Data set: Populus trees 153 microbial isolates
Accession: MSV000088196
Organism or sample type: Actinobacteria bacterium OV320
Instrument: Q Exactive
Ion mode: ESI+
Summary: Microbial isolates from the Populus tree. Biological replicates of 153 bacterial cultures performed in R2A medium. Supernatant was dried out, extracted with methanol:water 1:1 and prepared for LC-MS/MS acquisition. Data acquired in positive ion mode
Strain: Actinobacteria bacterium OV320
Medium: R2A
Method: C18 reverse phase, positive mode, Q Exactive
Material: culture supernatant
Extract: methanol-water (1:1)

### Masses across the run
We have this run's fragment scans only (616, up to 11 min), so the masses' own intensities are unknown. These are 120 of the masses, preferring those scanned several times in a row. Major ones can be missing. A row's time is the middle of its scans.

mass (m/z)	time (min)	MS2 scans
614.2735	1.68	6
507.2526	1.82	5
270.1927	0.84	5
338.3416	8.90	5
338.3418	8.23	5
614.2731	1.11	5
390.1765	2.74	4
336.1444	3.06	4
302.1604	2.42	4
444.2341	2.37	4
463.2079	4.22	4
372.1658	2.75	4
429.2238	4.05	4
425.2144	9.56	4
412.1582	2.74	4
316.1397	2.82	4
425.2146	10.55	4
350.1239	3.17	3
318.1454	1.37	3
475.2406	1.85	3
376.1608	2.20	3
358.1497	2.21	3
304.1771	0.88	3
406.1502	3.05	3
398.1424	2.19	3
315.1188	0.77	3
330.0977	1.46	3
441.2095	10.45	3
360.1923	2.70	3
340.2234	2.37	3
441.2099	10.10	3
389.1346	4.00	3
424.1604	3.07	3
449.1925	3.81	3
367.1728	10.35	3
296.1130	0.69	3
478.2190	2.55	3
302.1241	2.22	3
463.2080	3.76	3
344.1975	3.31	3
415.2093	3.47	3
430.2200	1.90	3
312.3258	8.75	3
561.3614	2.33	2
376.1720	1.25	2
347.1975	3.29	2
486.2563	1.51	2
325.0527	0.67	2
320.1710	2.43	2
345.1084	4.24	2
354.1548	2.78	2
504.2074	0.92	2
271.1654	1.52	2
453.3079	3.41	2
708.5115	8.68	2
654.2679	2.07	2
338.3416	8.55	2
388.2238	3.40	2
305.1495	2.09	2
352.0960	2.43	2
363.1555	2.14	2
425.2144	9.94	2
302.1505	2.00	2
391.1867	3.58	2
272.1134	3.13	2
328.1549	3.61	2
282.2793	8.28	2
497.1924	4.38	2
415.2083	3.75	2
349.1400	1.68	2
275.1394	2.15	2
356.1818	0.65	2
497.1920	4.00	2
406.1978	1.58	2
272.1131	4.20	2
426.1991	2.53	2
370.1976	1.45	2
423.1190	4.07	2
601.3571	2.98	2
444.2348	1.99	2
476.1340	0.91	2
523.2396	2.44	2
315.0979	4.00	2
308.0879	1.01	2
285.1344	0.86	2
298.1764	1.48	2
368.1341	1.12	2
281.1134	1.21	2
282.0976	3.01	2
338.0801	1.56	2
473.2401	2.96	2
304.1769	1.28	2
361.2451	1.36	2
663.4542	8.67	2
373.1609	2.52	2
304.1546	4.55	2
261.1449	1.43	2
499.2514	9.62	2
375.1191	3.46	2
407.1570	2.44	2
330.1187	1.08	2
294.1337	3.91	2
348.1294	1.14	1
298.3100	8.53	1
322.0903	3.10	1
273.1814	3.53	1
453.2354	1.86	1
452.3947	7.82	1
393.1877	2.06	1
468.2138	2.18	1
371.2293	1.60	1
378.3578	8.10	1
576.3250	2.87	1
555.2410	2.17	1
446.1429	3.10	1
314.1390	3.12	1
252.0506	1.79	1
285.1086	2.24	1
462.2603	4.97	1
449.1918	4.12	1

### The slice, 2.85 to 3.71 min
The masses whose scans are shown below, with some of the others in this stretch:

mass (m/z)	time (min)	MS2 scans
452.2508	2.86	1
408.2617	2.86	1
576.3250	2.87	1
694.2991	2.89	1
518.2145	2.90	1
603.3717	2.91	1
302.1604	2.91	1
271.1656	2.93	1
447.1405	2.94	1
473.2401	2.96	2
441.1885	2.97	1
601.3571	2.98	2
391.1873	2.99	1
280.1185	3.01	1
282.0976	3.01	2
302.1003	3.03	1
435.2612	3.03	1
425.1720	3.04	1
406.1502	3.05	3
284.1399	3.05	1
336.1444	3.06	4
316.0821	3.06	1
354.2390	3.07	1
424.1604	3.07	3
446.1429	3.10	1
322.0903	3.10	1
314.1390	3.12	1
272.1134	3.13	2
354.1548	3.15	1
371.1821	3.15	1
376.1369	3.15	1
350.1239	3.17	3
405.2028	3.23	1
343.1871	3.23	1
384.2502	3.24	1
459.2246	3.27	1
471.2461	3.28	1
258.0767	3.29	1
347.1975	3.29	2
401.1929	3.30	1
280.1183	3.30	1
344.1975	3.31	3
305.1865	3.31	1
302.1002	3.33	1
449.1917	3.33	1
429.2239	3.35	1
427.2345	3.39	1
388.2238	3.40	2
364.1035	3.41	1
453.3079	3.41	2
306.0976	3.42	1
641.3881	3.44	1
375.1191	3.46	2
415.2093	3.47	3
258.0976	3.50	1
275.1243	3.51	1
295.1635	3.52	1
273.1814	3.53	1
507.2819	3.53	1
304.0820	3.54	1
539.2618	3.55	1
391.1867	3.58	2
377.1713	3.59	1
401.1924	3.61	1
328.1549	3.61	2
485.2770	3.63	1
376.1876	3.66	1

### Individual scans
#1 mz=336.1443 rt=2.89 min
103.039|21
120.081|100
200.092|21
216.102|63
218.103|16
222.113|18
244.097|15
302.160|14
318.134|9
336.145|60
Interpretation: The ion is C17H22NO6+. Likely class: Carboxylic acids and derivatives.
Annotated peaks: m/z 103.039 C4H7O3+; m/z 120.081 C8H10N+; m/z 200.092 C9H14NO4+ (loss of C8H8O2); m/z 216.102 C13H14NO2+ (loss of C4H8O4); m/z 218.103 C9H16NO5+ (loss of C8H6O); m/z 222.113 C12H16NO3+ (loss of C5H6O3); m/z 244.097 C14H14NO3+ (loss of C3H8O3); m/z 318.134 C17H20NO5+ (loss of H2O); m/z 336.145 C17H22NO6+ precursor

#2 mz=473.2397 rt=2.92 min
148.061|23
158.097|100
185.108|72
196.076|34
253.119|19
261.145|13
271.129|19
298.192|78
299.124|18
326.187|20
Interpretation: C24H33N4O6+; most likely C24H32N4O6 as [M+H]+. No structure assigned.
Annotated peaks: m/z 148.061 C5H10NO4+; m/z 158.097 C11H12N+; m/z 185.108 C12H13N2+; m/z 196.076 C13H10NO+; m/z 253.119 C12H17N2O4+; m/z 261.145 C11H21N2O5+; m/z 271.129 C12H19N2O5+; m/z 298.192 C18H24N3O+ (loss of C6H9NO5); m/z 299.124 C13H19N2O6+ (loss of C11H14N2); m/z 326.187 C19H24N3O2+ (loss of C5H9NO4)

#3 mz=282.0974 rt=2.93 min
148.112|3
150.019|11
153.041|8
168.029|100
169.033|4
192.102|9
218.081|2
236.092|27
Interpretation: C13H16NO6+; most likely C13H15NO6 as [M+H]+. No structure assigned. Likely class: Carboxylic acids and derivatives.
Annotated peaks: m/z 150.019 C7H4NO3+ (loss of C6H12O3); m/z 168.029 C7H6NO4+ (loss of C6H10O2); m/z 192.102 C11H14NO2+ (loss of C2H2O4); m/z 236.092 C12H14NO4+ (loss of CH2O2)

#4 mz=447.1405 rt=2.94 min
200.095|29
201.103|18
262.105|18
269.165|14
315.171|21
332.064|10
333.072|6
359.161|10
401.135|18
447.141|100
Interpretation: Precursor loses CH2O2 to 401.135. Candidate ion formulas, none certain: C21H23N2O9+, score 0.70; C22H27N2O4S2+, score 0.28. The first would be C21H22N2O9 as [M+H]+. If C21H23N2O9+: peaks explained: 401.135 C20H21N2O7+, 359.161 C19H23N2O5+, 333.072 C15H13N2O7+, 315.171 C18H23N2O3+, 269.165 C17H21N2O+, 201.103 C12H13N2O+.

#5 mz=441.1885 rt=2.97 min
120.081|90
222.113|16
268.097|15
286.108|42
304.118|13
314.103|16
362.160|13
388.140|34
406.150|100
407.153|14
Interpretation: Tentative composition C20H29N2O9+.
Annotated peaks: m/z 120.081 C8H10N+; m/z 222.113 C12H16NO3+; m/z 304.118 C16H18NO5+ (loss of C4H11NO4); m/z 314.103 C17H16NO5+; m/z 362.160 C19H24NO6+ (loss of CH5NO3); m/z 388.140 C20H22NO7+ (loss of 2 H2O + NH3); m/z 406.150 C20H24NO8+ (loss of H2O + NH3)

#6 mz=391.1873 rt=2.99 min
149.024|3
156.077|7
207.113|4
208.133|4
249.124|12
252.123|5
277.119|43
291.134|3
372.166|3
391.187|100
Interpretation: Tentative composition C20H27N2O6+.
Annotated peaks: m/z 149.024 C8H5O3+; m/z 207.113 C11H15N2O2+ (loss of C9H12O4); m/z 208.133 C12H18NO2+ (loss of C8H9NO4); m/z 249.124 C13H17N2O3+ (loss of C7H10O3); m/z 252.123 C13H18NO4+ (loss of C7H9NO2); m/z 277.119 C14H17N2O4+ (loss of C6H10O2); m/z 291.134 C15H19N2O4+ (loss of C5H8O2); m/z 391.187 C20H27N2O6+ precursor

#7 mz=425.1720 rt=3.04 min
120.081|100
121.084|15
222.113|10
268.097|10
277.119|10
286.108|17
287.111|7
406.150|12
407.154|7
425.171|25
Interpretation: By mass alone: 120.081 C8H10N+. Often a marker: 120.081 (phenylalanine immonium); isomers are possible.

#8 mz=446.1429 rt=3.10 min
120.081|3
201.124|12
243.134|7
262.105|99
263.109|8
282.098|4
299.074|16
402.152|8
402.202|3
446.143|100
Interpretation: Tentative composition C20H25NNaO9+.
Annotated peaks: m/z 243.134 C14H20NaO2+; m/z 262.105 C12H17NNaO4+ (loss of C8H8O5); m/z 299.074 C11H16NaO8+ (loss of C9H9NO); m/z 402.152 C19H25NNaO7+ (loss of CO2); m/z 446.143 C20H25NNaO9+ precursor

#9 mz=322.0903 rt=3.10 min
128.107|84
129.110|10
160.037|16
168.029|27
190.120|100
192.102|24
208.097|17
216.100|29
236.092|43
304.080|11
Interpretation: Tentative composition C15H16NO7+. This scan alone may not settle the call.

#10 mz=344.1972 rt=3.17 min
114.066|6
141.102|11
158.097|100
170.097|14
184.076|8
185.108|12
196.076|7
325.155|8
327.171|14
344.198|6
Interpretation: C19H26N3O3+; most likely C19H25N3O3 as [M+H]+. No structure assigned. Likely class: Carboxylic acids and derivatives.
Annotated peaks: m/z 114.066 C4H8N3O+; m/z 141.102 C7H13N2O+; m/z 158.097 C11H12N+ (loss of C8H14N2O3); m/z 170.097 C12H12N+ (loss of C7H14N2O3); m/z 184.076 C12H10NO+ (loss of C7H16N2O2); m/z 185.108 C12H13N2+ (loss of C7H13NO3); m/z 196.076 C13H10NO+ (loss of C6H16N2O2); m/z 327.171 C19H23N2O3+ (loss of NH3); m/z 344.198 C19H26N3O3+ precursor
Ranked candidates for C19H25N3O3 [M+H]+: 11% CCC(C)C(NC(=O)C1Cc2c([nH]c3ccccc23)C(C)N1)C(=O)O (in silico); 3% CC(C)CC(NC(=O)C1Cc2c([nH]c3ccccc23)C(C)N1)C(=O)O (in silico); 86% other

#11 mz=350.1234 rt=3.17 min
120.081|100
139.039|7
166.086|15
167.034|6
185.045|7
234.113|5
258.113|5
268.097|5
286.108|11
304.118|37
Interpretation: C17H20NO7+; most likely C17H19NO7 as [M+H]+. No structure assigned. Likely class: Carboxylic acids and derivatives.
Annotated peaks: m/z 120.081 C8H10N+; m/z 139.039 C7H7O3+; m/z 166.086 C9H12NO2+ (loss of C8H8O5); m/z 167.034 C8H7O4+ (loss of C9H13NO3); m/z 185.045 C8H9O5+ (loss of C9H11NO2); m/z 234.113 C13H16NO3+ (loss of C4H4O4); m/z 258.113 C15H16NO3+ (loss of C2H4O4); m/z 268.097 C16H14NO3+; m/z 286.108 C16H16NO4+ (loss of CH2O2 + H2O); m/z 304.118 C16H18NO5+ (loss of CH2O2)

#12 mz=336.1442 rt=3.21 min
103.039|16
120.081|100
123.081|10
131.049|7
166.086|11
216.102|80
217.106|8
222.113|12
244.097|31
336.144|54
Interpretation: The ion is C17H22NO6+.
Annotated peaks: m/z 103.039 C4H7O3+; m/z 120.081 C8H10N+; m/z 123.081 C8H11O+; m/z 131.049 C9H7O+; m/z 166.086 C9H12NO2+ (loss of C8H10O4); m/z 216.102 C13H14NO2+ (loss of C4H8O4); m/z 222.113 C12H16NO3+ (loss of C5H6O3); m/z 244.097 C14H14NO3+ (loss of C3H8O3); m/z 336.144 C17H22NO6+ precursor

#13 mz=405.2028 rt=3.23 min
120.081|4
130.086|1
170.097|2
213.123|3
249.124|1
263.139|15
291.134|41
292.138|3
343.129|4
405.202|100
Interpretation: By mass alone: 120.081 C8H10N+. Candidate ion formulas, none certain: C21H29N2O6+, score 0.27.

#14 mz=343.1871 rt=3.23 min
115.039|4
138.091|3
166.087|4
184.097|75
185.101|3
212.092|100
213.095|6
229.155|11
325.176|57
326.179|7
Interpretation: C16H27N2O6+; most likely C16H26N2O6 as [M+H]+. No structure assigned.
Annotated peaks: m/z 166.087 C9H12NO2+ (loss of C7H15NO4); m/z 184.097 C9H14NO3+ (loss of C7H13NO3); m/z 212.092 C10H14NO4+ (loss of C6H13NO2); m/z 229.155 C11H21N2O3+ (loss of C5H6O3); m/z 325.176 C16H25N2O5+ (loss of H2O)
Ranked candidates for C16H26N2O6 [M+H]+: 7% CCC(C)C(NC(=O)C1CCCN1C(=O)CCCC(=O)O)C(=O)O (in silico); 5% CC(C)CC(NC(=O)C1CCCN1C(=O)CCCC(=O)O)C(=O)O (in silico); 88% other

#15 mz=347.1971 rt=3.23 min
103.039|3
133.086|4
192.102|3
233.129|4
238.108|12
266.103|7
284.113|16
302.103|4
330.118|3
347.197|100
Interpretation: By mass alone: 103.039 C4H7O3+.

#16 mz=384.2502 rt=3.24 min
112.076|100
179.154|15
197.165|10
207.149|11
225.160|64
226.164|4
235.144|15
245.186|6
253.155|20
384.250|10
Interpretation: C19H34N3O5+; most likely C19H33N3O5 as [M+H]+. No structure assigned. Likely class: Carboxylic acids and derivatives.
Annotated peaks: m/z 112.076 C6H10NO+; m/z 179.154 C11H19N2+; m/z 197.165 C11H21N2O+ (loss of C8H13NO4); m/z 207.149 C12H19N2O+ (loss of C7H15NO4); m/z 225.160 C12H21N2O2+ (loss of C7H13NO3); m/z 235.144 C13H19N2O2+ (loss of C6H15NO3); m/z 245.186 C12H25N2O3+ (loss of C7H9NO2); m/z 253.155 C13H21N2O3+ (loss of C6H13NO2); m/z 384.250 C19H34N3O5+ precursor

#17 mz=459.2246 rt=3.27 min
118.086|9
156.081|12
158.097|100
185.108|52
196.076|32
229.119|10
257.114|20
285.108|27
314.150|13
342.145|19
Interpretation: C23H31N4O6+; most likely C23H30N4O6 as [M+H]+. No structure assigned. Likely class: Carboxylic acids and derivatives.
Annotated peaks: m/z 118.086 C5H12NO2+; m/z 156.081 C11H10N+; m/z 158.097 C11H12N+; m/z 185.108 C12H13N2+; m/z 196.076 C13H10NO+; m/z 229.119 C10H17N2O4+; m/z 257.114 C11H17N2O5+; m/z 285.108 C12H17N2O6+ (loss of C11H14N2); m/z 314.150 C17H20N3O3+ (loss of C6H11NO3); m/z 342.145 C18H20N3O4+ (loss of C5H11NO2)

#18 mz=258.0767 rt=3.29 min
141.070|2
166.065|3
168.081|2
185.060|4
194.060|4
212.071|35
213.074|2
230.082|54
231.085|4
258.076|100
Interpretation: C14H12NO4+; most likely C14H11NO4 as [M+H]+. No structure assigned.
Annotated peaks: m/z 166.065 C12H8N+ (loss of C2H4O4); m/z 168.081 C12H10N+ (loss of C2H2O4); m/z 185.060 C12H9O2+ (loss of C2H3NO2); m/z 194.060 C13H8NO+ (loss of CH2O2 + H2O); m/z 212.071 C13H10NO2+ (loss of CH2O2); m/z 230.082 C13H12NO3+ (loss of CO); m/z 258.076 C14H12NO4+ precursor

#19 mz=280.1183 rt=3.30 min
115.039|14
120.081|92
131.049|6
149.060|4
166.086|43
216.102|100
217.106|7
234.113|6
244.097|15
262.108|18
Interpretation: C14H18NO5+; most likely C14H17NO5 as [M+H]+. No structure assigned. Likely class: Carboxylic acids and derivatives.
Annotated peaks: m/z 115.039 C5H7O3+ (loss of C9H11NO2); m/z 120.081 C8H10N+ (loss of C6H8O5); m/z 131.049 C9H7O+ (loss of C5H11NO4); m/z 166.086 C9H12NO2+ (loss of C5H6O3); m/z 216.102 C13H14NO2+ (loss of CH2O2 + H2O); m/z 234.113 C13H16NO3+ (loss of CH2O2); m/z 244.097 C14H14NO3+ (loss of 2 H2O); m/z 262.108 C14H16NO4+ (loss of H2O)
Ranked candidates for C14H17NO5 [M+H]+: 14% 5-[[(1S)-1-carboxy-2-phenylethyl]amino]-5-oxopentanoic acid, O=C(O)CCCC(=O)NC(Cc1ccccc1)C(=O)O; 4% CC(CC(=O)NC(Cc1ccccc1)C(=O)O)C(=O)O (in silico); 4% CC(CC(=O)O)C(=O)NC(Cc1ccccc1)C(=O)O (in silico); 78% other

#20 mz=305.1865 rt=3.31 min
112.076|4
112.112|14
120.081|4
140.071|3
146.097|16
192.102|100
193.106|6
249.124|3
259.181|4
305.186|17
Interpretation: The ion is C17H25N2O3+. Likely class: Carboxylic acids and derivatives.
Annotated peaks: m/z 112.076 C6H10NO+ (loss of C11H15NO2); m/z 112.112 C7H14N+ (loss of C10H11NO3); m/z 120.081 C8H10N+ (loss of C9H15NO3); m/z 146.097 C10H12N+ (loss of C7H13NO3); m/z 192.102 C11H14NO2+ (loss of C6H11NO); m/z 305.186 C17H25N2O3+ precursor

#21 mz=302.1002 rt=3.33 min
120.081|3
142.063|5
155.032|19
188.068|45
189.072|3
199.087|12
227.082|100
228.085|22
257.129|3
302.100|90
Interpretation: Comes out with scan 19, and together they fit one molecule, C14H17NO5, as [M+H]+ there and [M+Na]+ here. The ion is then C14H17NNaO5+.

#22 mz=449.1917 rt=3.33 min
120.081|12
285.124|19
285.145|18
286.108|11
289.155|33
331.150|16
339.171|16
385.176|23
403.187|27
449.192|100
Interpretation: C22H29N2O8+; most likely C22H28N2O8 as [M+H]+. No structure assigned. Likely class: Carboxylic acids and derivatives.
Annotated peaks: m/z 120.081 C8H10N+; m/z 285.124 C16H17N2O3+ (loss of C6H12O5); m/z 285.145 C13H21N2O5+ (loss of C9H8O3); m/z 286.108 C16H16NO4+ (loss of C6H13NO4); m/z 289.155 C16H21N2O3+ (loss of C6H8O5); m/z 331.150 C14H23N2O7+ (loss of C8H6O); m/z 339.171 C20H23N2O3+ (loss of C2H6O5); m/z 385.176 C21H25N2O5+ (loss of CH2O2 + H2O); m/z 403.187 C21H27N2O6+ (loss of CH2O2); m/z 449.192 C22H29N2O8+ precursor

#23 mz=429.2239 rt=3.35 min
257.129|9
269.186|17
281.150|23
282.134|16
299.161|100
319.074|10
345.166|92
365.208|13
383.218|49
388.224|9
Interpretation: C20H33N2O8+; most likely C20H32N2O8 as [M+H]+. No structure assigned. Likely class: Carboxylic acids and derivatives.
Annotated peaks: m/z 269.186 C14H25N2O3+ (loss of C6H8O5); m/z 281.150 C14H21N2O4+ (loss of C6H12O4); m/z 282.134 C14H20NO5+ (loss of C6H13NO3); m/z 299.161 C14H23N2O5+ (loss of C6H10O3); m/z 345.166 C15H25N2O7+ (loss of C5H8O); m/z 365.208 C19H29N2O5+ (loss of CH2O2 + H2O); m/z 383.218 C19H31N2O6+ (loss of CH2O2)

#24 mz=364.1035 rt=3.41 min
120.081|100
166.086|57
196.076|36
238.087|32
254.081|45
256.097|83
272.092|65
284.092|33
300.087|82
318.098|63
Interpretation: C17H18NO8+; most likely C17H17NO8 as [M+H]+. No structure assigned. Likely class: Carboxylic acids and derivatives.
Annotated peaks: m/z 120.081 C8H10N+; m/z 166.086 C9H12NO2+ (loss of C8H6O6); m/z 196.076 C13H10NO+ (loss of C4H8O7); m/z 238.087 C15H12NO2+ (loss of C2H6O6); m/z 254.081 C15H12NO3+ (loss of C2H6O5); m/z 256.097 C15H14NO3+ (loss of C2H4O5); m/z 272.092 C15H14NO4+ (loss of C2H4O4); m/z 284.092 C16H14NO4+ (loss of CH4O4); m/z 300.087 C16H14NO5+ (loss of CH2O2 + H2O); m/z 318.098 C16H16NO6+ (loss of CH2O2)

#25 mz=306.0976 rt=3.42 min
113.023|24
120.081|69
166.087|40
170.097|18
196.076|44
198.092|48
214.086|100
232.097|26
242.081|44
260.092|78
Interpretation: C15H16NO6+; most likely C15H15NO6 as [M+H]+. No structure assigned. Likely class: Carboxylic acids and derivatives.
Annotated peaks: m/z 113.023 C5H5O3+ (loss of C10H11NO3); m/z 120.081 C8H10N+ (loss of C7H6O6); m/z 166.087 C9H12NO2+ (loss of C6H4O4); m/z 170.097 C12H12N+ (loss of C3H4O6); m/z 196.076 C13H10NO+ (loss of C2H6O5); m/z 198.092 C13H12NO+ (loss of C2H4O5); m/z 214.086 C13H12NO2+ (loss of C2H4O4); m/z 232.097 C13H14NO3+ (loss of C2H2O3); m/z 242.081 C14H12NO3+ (loss of CH2O2 + H2O); m/z 260.092 C14H14NO4+ (loss of CH2O2)

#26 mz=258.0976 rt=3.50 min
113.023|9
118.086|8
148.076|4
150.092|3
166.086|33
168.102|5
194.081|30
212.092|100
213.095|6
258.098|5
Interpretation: The ion is C11H16NO6+. Likely class: Carboxylic acids and derivatives.
Annotated peaks: m/z 113.023 C5H5O3+ (loss of C6H11NO3); m/z 118.086 C5H12NO2+ (loss of C6H4O4); m/z 166.086 C9H12NO2+ (loss of C2H4O4); m/z 168.102 C9H14NO2+ (loss of C2H2O4); m/z 194.081 C10H12NO3+ (loss of CH2O2 + H2O); m/z 212.092 C10H14NO4+ (loss of CH2O2); m/z 258.098 C11H16NO6+ precursor

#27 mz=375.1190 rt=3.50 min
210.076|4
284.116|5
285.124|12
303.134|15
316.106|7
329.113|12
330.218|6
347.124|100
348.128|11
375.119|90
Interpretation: Tentative composition C18H19N2O7+.
Annotated peaks: m/z 210.076 C10H12NO4+ (loss of C8H7NO3); m/z 285.124 C16H17N2O3+ (loss of C2H2O4); m/z 303.134 C16H19N2O4+ (loss of C2O3); m/z 329.113 C17H17N2O5+ (loss of CH2O2); m/z 347.124 C17H19N2O6+ (loss of CO); m/z 375.119 C18H19N2O7+ precursor

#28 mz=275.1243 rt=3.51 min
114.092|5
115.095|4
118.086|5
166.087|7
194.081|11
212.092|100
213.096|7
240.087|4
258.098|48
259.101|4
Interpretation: C11H19N2O6+; most likely C11H15NO6 as [M+NH4]+. No structure assigned. Likely class: Carboxylic acids and derivatives.
Annotated peaks: m/z 114.092 C6H12NO+ (loss of C5H7NO5); m/z 118.086 C5H12NO2+ (loss of C6H7NO4); m/z 166.087 C9H12NO2+ (loss of C2H7NO4); m/z 194.081 C10H12NO3+; m/z 212.092 C10H14NO4+ (loss of CH5NO2); m/z 240.087 C11H14NO5+ (loss of H2O + NH3); m/z 258.098 C11H16NO6+ (loss of NH3)
Ranked candidates for C11H15NO6 [M+NH4]+: 12% CC(C)C(NC(=O)C(O)=CC=CC(=O)O)C(=O)O (in silico); 88% other

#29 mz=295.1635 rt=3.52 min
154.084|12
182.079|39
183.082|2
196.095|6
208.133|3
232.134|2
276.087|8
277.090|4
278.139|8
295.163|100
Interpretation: Candidate ion formulas, none certain: C13H24N2NaO4+, score 0.20.

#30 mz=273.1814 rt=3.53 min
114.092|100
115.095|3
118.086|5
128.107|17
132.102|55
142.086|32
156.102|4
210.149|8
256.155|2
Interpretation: C13H25N2O4+; most likely C13H24N2O4 as [M+H]+. No structure assigned. Likely class: Carboxylic acids and derivatives.
Annotated peaks: m/z 114.092 C6H12NO+ (loss of C7H13NO3); m/z 118.086 C5H12NO2+ (loss of C8H13NO2); m/z 128.107 C7H14NO+ (loss of C6H11NO3); m/z 132.102 C6H14NO2+ (loss of C7H11NO2); m/z 142.086 C7H12NO2+ (loss of C6H13NO2); m/z 210.149 C12H20NO2+ (loss of CH5NO2)

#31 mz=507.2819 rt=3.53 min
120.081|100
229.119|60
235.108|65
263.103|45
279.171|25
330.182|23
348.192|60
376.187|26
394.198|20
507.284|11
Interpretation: C25H39N4O7+; most likely C25H38N4O7 as [M+H]+. No structure assigned. Likely class: Polypeptides.
Annotated peaks: m/z 120.081 C8H10N+; m/z 229.119 C10H17N2O4+; m/z 235.108 C12H15N2O3+; m/z 263.103 C13H15N2O4+; m/z 279.171 C15H23N2O3+; m/z 330.182 C18H24N3O3+ (loss of C7H15NO4); m/z 348.192 C18H26N3O4+ (loss of C7H13NO3); m/z 376.187 C19H26N3O5+ (loss of C6H13NO2); m/z 394.198 C19H28N3O6+ (loss of C6H11NO); m/z 507.284 C25H39N4O7+ precursor

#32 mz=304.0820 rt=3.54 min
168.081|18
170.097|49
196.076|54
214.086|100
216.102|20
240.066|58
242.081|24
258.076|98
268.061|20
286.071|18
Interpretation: C15H14NO6+; most likely C15H13NO6 as [M+H]+. No structure assigned.
Annotated peaks: m/z 168.081 C12H10N+ (loss of C3H4O6); m/z 170.097 C12H12N+ (loss of C3H2O6); m/z 196.076 C13H10NO+ (loss of C2H4O5); m/z 214.086 C13H12NO2+ (loss of C2H2O4); m/z 216.102 C13H14NO2+ (loss of C2O4); m/z 240.066 C14H10NO3+ (loss of CH2O2 + H2O); m/z 242.081 C14H12NO3+ (loss of CH2O3); m/z 258.076 C14H12NO4+ (loss of CH2O2); m/z 268.061 C15H10NO4+ (loss of 2 H2O); m/z 286.071 C15H12NO5+ (loss of H2O)
Ranked candidates for C15H13NO6 [M+H]+: 8% O=C(O)c1ccc(C(=O)O)n1C(Cc1ccccc1)C(=O)O (in silico); 6% O=C(O)C1=CC(=O)N(C(Cc2ccccc2)C(=O)O)C(=O)C1; 3% O=C(O)c1ccn(C(Cc2ccccc2)C(=O)O)c1C(=O)O (in silico); 83% other

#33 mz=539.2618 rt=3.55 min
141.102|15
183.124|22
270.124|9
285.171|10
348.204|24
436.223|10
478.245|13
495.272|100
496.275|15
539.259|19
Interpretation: C27H35N6O6+; most likely C27H34N6O6 as [M+H]+. No structure assigned. Likely class: Carboxylic acids and derivatives.
Annotated peaks: m/z 141.102 C7H13N2O+; m/z 183.124 C8H15N4O+; m/z 270.124 C15H16N3O2+; m/z 348.204 C17H26N5O3+ (loss of C10H9NO3); m/z 436.223 C25H30N3O4+ (loss of C2H5N3O2); m/z 478.245 C26H32N5O4+ (loss of CH3NO2); m/z 495.272 C26H35N6O4+ (loss of CO2); m/z 539.259 C27H35N6O6+ precursor

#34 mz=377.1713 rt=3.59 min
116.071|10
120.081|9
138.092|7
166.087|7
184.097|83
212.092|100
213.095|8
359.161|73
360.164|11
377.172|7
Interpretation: C19H25N2O6+; most likely C19H24N2O6 as [M+H]+. No structure assigned. Likely class: Carboxylic acids and derivatives.
Annotated peaks: m/z 116.071 C5H10NO2+; m/z 120.081 C8H10N+; m/z 138.092 C8H12NO+; m/z 166.087 C9H12NO2+; m/z 184.097 C9H14NO3+ (loss of C10H11NO3); m/z 212.092 C10H14NO4+ (loss of C9H11NO2); m/z 359.161 C19H23N2O5+ (loss of H2O); m/z 377.172 C19H25N2O6+ precursor
Ranked candidates for C19H24N2O6 [M+H]+: 16% O=C(O)CCCC(=O)N1CCCC1C(=O)NC(Cc1ccccc1)C(=O)O (in silico); 84% other

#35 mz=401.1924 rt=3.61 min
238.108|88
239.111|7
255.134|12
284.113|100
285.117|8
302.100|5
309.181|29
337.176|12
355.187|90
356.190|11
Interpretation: Tentative composition C21H30NaO6+. Another ion of the same compound would help confirm this. Some main peaks are unassigned, so the spectrum may be mixed.

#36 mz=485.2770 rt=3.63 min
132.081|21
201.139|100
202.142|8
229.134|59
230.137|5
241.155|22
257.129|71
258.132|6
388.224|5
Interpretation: C26H37N4O5+; most likely C26H36N4O5 as [M+H]+. No structure assigned. Likely class: Carboxylic acids and derivatives.
Annotated peaks: m/z 132.081 C9H10N+; m/z 201.139 C13H17N2+; m/z 229.134 C14H17N2O+; m/z 241.155 C12H21N2O3+; m/z 257.129 C15H17N2O2+; m/z 388.224 C21H30N3O4+ (loss of C5H7NO)

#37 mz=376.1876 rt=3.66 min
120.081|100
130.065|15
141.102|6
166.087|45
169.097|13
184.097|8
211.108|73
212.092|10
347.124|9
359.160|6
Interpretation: The ion is C19H26N3O5+.
Annotated peaks: m/z 120.081 C8H10N+; m/z 130.065 C9H8N+; m/z 141.102 C7H13N2O+; m/z 166.087 C9H12NO2+; m/z 169.097 C8H13N2O2+; m/z 184.097 C9H14NO3+ (loss of C10H12N2O2); m/z 211.108 C10H15N2O3+ (loss of C9H11NO2); m/z 212.092 C10H14NO4+ (loss of C9H12N2O); m/z 359.160 C19H23N2O5+ (loss of NH3)

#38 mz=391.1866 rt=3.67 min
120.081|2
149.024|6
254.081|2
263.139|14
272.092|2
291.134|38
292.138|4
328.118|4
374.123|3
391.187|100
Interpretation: Tentative composition C20H27N2O6+.
Annotated peaks: m/z 120.081 C8H10N+; m/z 149.024 C8H5O3+; m/z 263.139 C14H19N2O3+ (loss of C6H8O3); m/z 272.092 C15H14NO4+ (loss of C5H13NO2); m/z 291.134 C15H19N2O4+ (loss of C5H8O2); m/z 328.118 C18H18NO5+; m/z 391.187 C20H27N2O6+ precursor

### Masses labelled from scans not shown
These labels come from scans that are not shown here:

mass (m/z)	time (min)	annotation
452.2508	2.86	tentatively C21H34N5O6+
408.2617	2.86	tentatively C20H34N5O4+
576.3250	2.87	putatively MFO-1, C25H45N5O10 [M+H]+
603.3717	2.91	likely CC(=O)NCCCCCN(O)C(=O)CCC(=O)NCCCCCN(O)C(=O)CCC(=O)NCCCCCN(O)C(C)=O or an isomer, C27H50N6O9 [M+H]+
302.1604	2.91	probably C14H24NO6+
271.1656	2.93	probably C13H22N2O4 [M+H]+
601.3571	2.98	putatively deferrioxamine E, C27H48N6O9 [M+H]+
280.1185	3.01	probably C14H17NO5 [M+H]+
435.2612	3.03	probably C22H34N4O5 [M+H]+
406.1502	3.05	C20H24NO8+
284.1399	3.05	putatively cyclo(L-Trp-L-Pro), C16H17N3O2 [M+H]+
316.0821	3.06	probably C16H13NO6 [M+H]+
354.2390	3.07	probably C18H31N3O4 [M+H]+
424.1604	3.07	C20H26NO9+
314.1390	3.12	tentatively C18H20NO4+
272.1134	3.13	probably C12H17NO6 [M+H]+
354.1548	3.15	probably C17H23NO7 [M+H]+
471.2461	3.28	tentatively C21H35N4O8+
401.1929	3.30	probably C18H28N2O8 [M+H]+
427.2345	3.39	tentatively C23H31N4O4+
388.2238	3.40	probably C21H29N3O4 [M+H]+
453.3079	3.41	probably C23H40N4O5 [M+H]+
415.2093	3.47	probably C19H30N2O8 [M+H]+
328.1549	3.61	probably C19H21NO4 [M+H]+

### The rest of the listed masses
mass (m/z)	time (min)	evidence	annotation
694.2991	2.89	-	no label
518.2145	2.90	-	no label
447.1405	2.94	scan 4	no label
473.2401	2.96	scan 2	probably C24H32N4O6 [M+H]+
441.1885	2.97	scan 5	tentatively C20H29N2O9+
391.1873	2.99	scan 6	tentatively C20H27N2O6+
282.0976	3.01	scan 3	probably C13H15NO6 [M+H]+
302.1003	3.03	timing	probably [M+Na]+ of the molecule that gives 280.1185 (C14H17NO5)
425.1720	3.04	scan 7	no label
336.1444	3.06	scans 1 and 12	C17H22NO6+
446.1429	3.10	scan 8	tentatively C20H25NNaO9+
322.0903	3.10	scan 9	tentatively C15H16NO7+
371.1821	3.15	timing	probably [M+NH4]+ of the molecule that gives 354.1548 (C17H23NO7)
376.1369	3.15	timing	probably [M+Na]+ of the molecule that gives 354.1548 (C17H23NO7)
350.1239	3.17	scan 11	probably C17H19NO7 [M+H]+
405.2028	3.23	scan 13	no label
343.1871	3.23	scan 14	probably C16H26N2O6 [M+H]+
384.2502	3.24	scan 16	probably C19H33N3O5 [M+H]+
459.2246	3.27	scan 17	probably C23H30N4O6 [M+H]+
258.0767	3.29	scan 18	probably C14H11NO4 [M+H]+
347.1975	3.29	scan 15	no label
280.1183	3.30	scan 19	probably C14H17NO5 [M+H]+
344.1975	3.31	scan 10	probably C19H25N3O3 [M+H]+
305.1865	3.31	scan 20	C17H25N2O3+
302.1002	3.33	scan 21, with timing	probably [M+Na]+ of the molecule that gives 280.1183 (C14H17NO5)
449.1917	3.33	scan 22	probably C22H28N2O8 [M+H]+
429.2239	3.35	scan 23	probably C20H32N2O8 [M+H]+
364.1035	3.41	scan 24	probably C17H17NO8 [M+H]+
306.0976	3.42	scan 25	probably C15H15NO6 [M+H]+
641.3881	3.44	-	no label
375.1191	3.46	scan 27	tentatively C18H19N2O7+
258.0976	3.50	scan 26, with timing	probably [M+H]+ of the molecule that gives 275.1243 (C11H15NO6)
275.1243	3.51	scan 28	probably C11H15NO6 [M+NH4]+
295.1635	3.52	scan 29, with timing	probably [M+Na]+ of the molecule that gives 273.1814 (C13H24N2O4)
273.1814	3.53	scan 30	probably C13H24N2O4 [M+H]+
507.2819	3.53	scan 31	probably C25H38N4O7 [M+H]+
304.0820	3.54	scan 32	probably C15H13NO6 [M+H]+
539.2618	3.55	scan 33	probably C27H34N6O6 [M+H]+
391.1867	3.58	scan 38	tentatively C20H27N2O6+
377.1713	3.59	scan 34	probably C19H24N2O6 [M+H]+
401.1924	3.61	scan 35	tentatively C21H30NaO6+ (the spectrum may be mixed)
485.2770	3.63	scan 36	probably C26H36N4O5 [M+H]+
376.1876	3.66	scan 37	C19H26N3O5+

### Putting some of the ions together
- At 3.01 min, 2 masses probably come from one molecule, C14H17NO5: 280.1185 [M+H]+ and 302.1003 [M+Na]+.
- At 3.15 min, 3 masses probably come from one molecule, C17H23NO7: 354.1548 [M+H]+, 376.1369 [M+Na]+ and 371.1821 [M+NH4]+.
- At 3.30 min, 2 masses probably come from one molecule, C14H17NO5: 280.1183 [M+H]+ and 302.1002 [M+Na]+.
- At 3.51 min, 2 masses probably come from one molecule, C11H15NO6: 275.1243 [M+NH4]+ and 258.0976 [M+H]+.
- At 3.53 min, 2 masses probably come from one molecule, C13H24N2O4: 273.1814 [M+H]+ and 295.1635 [M+Na]+.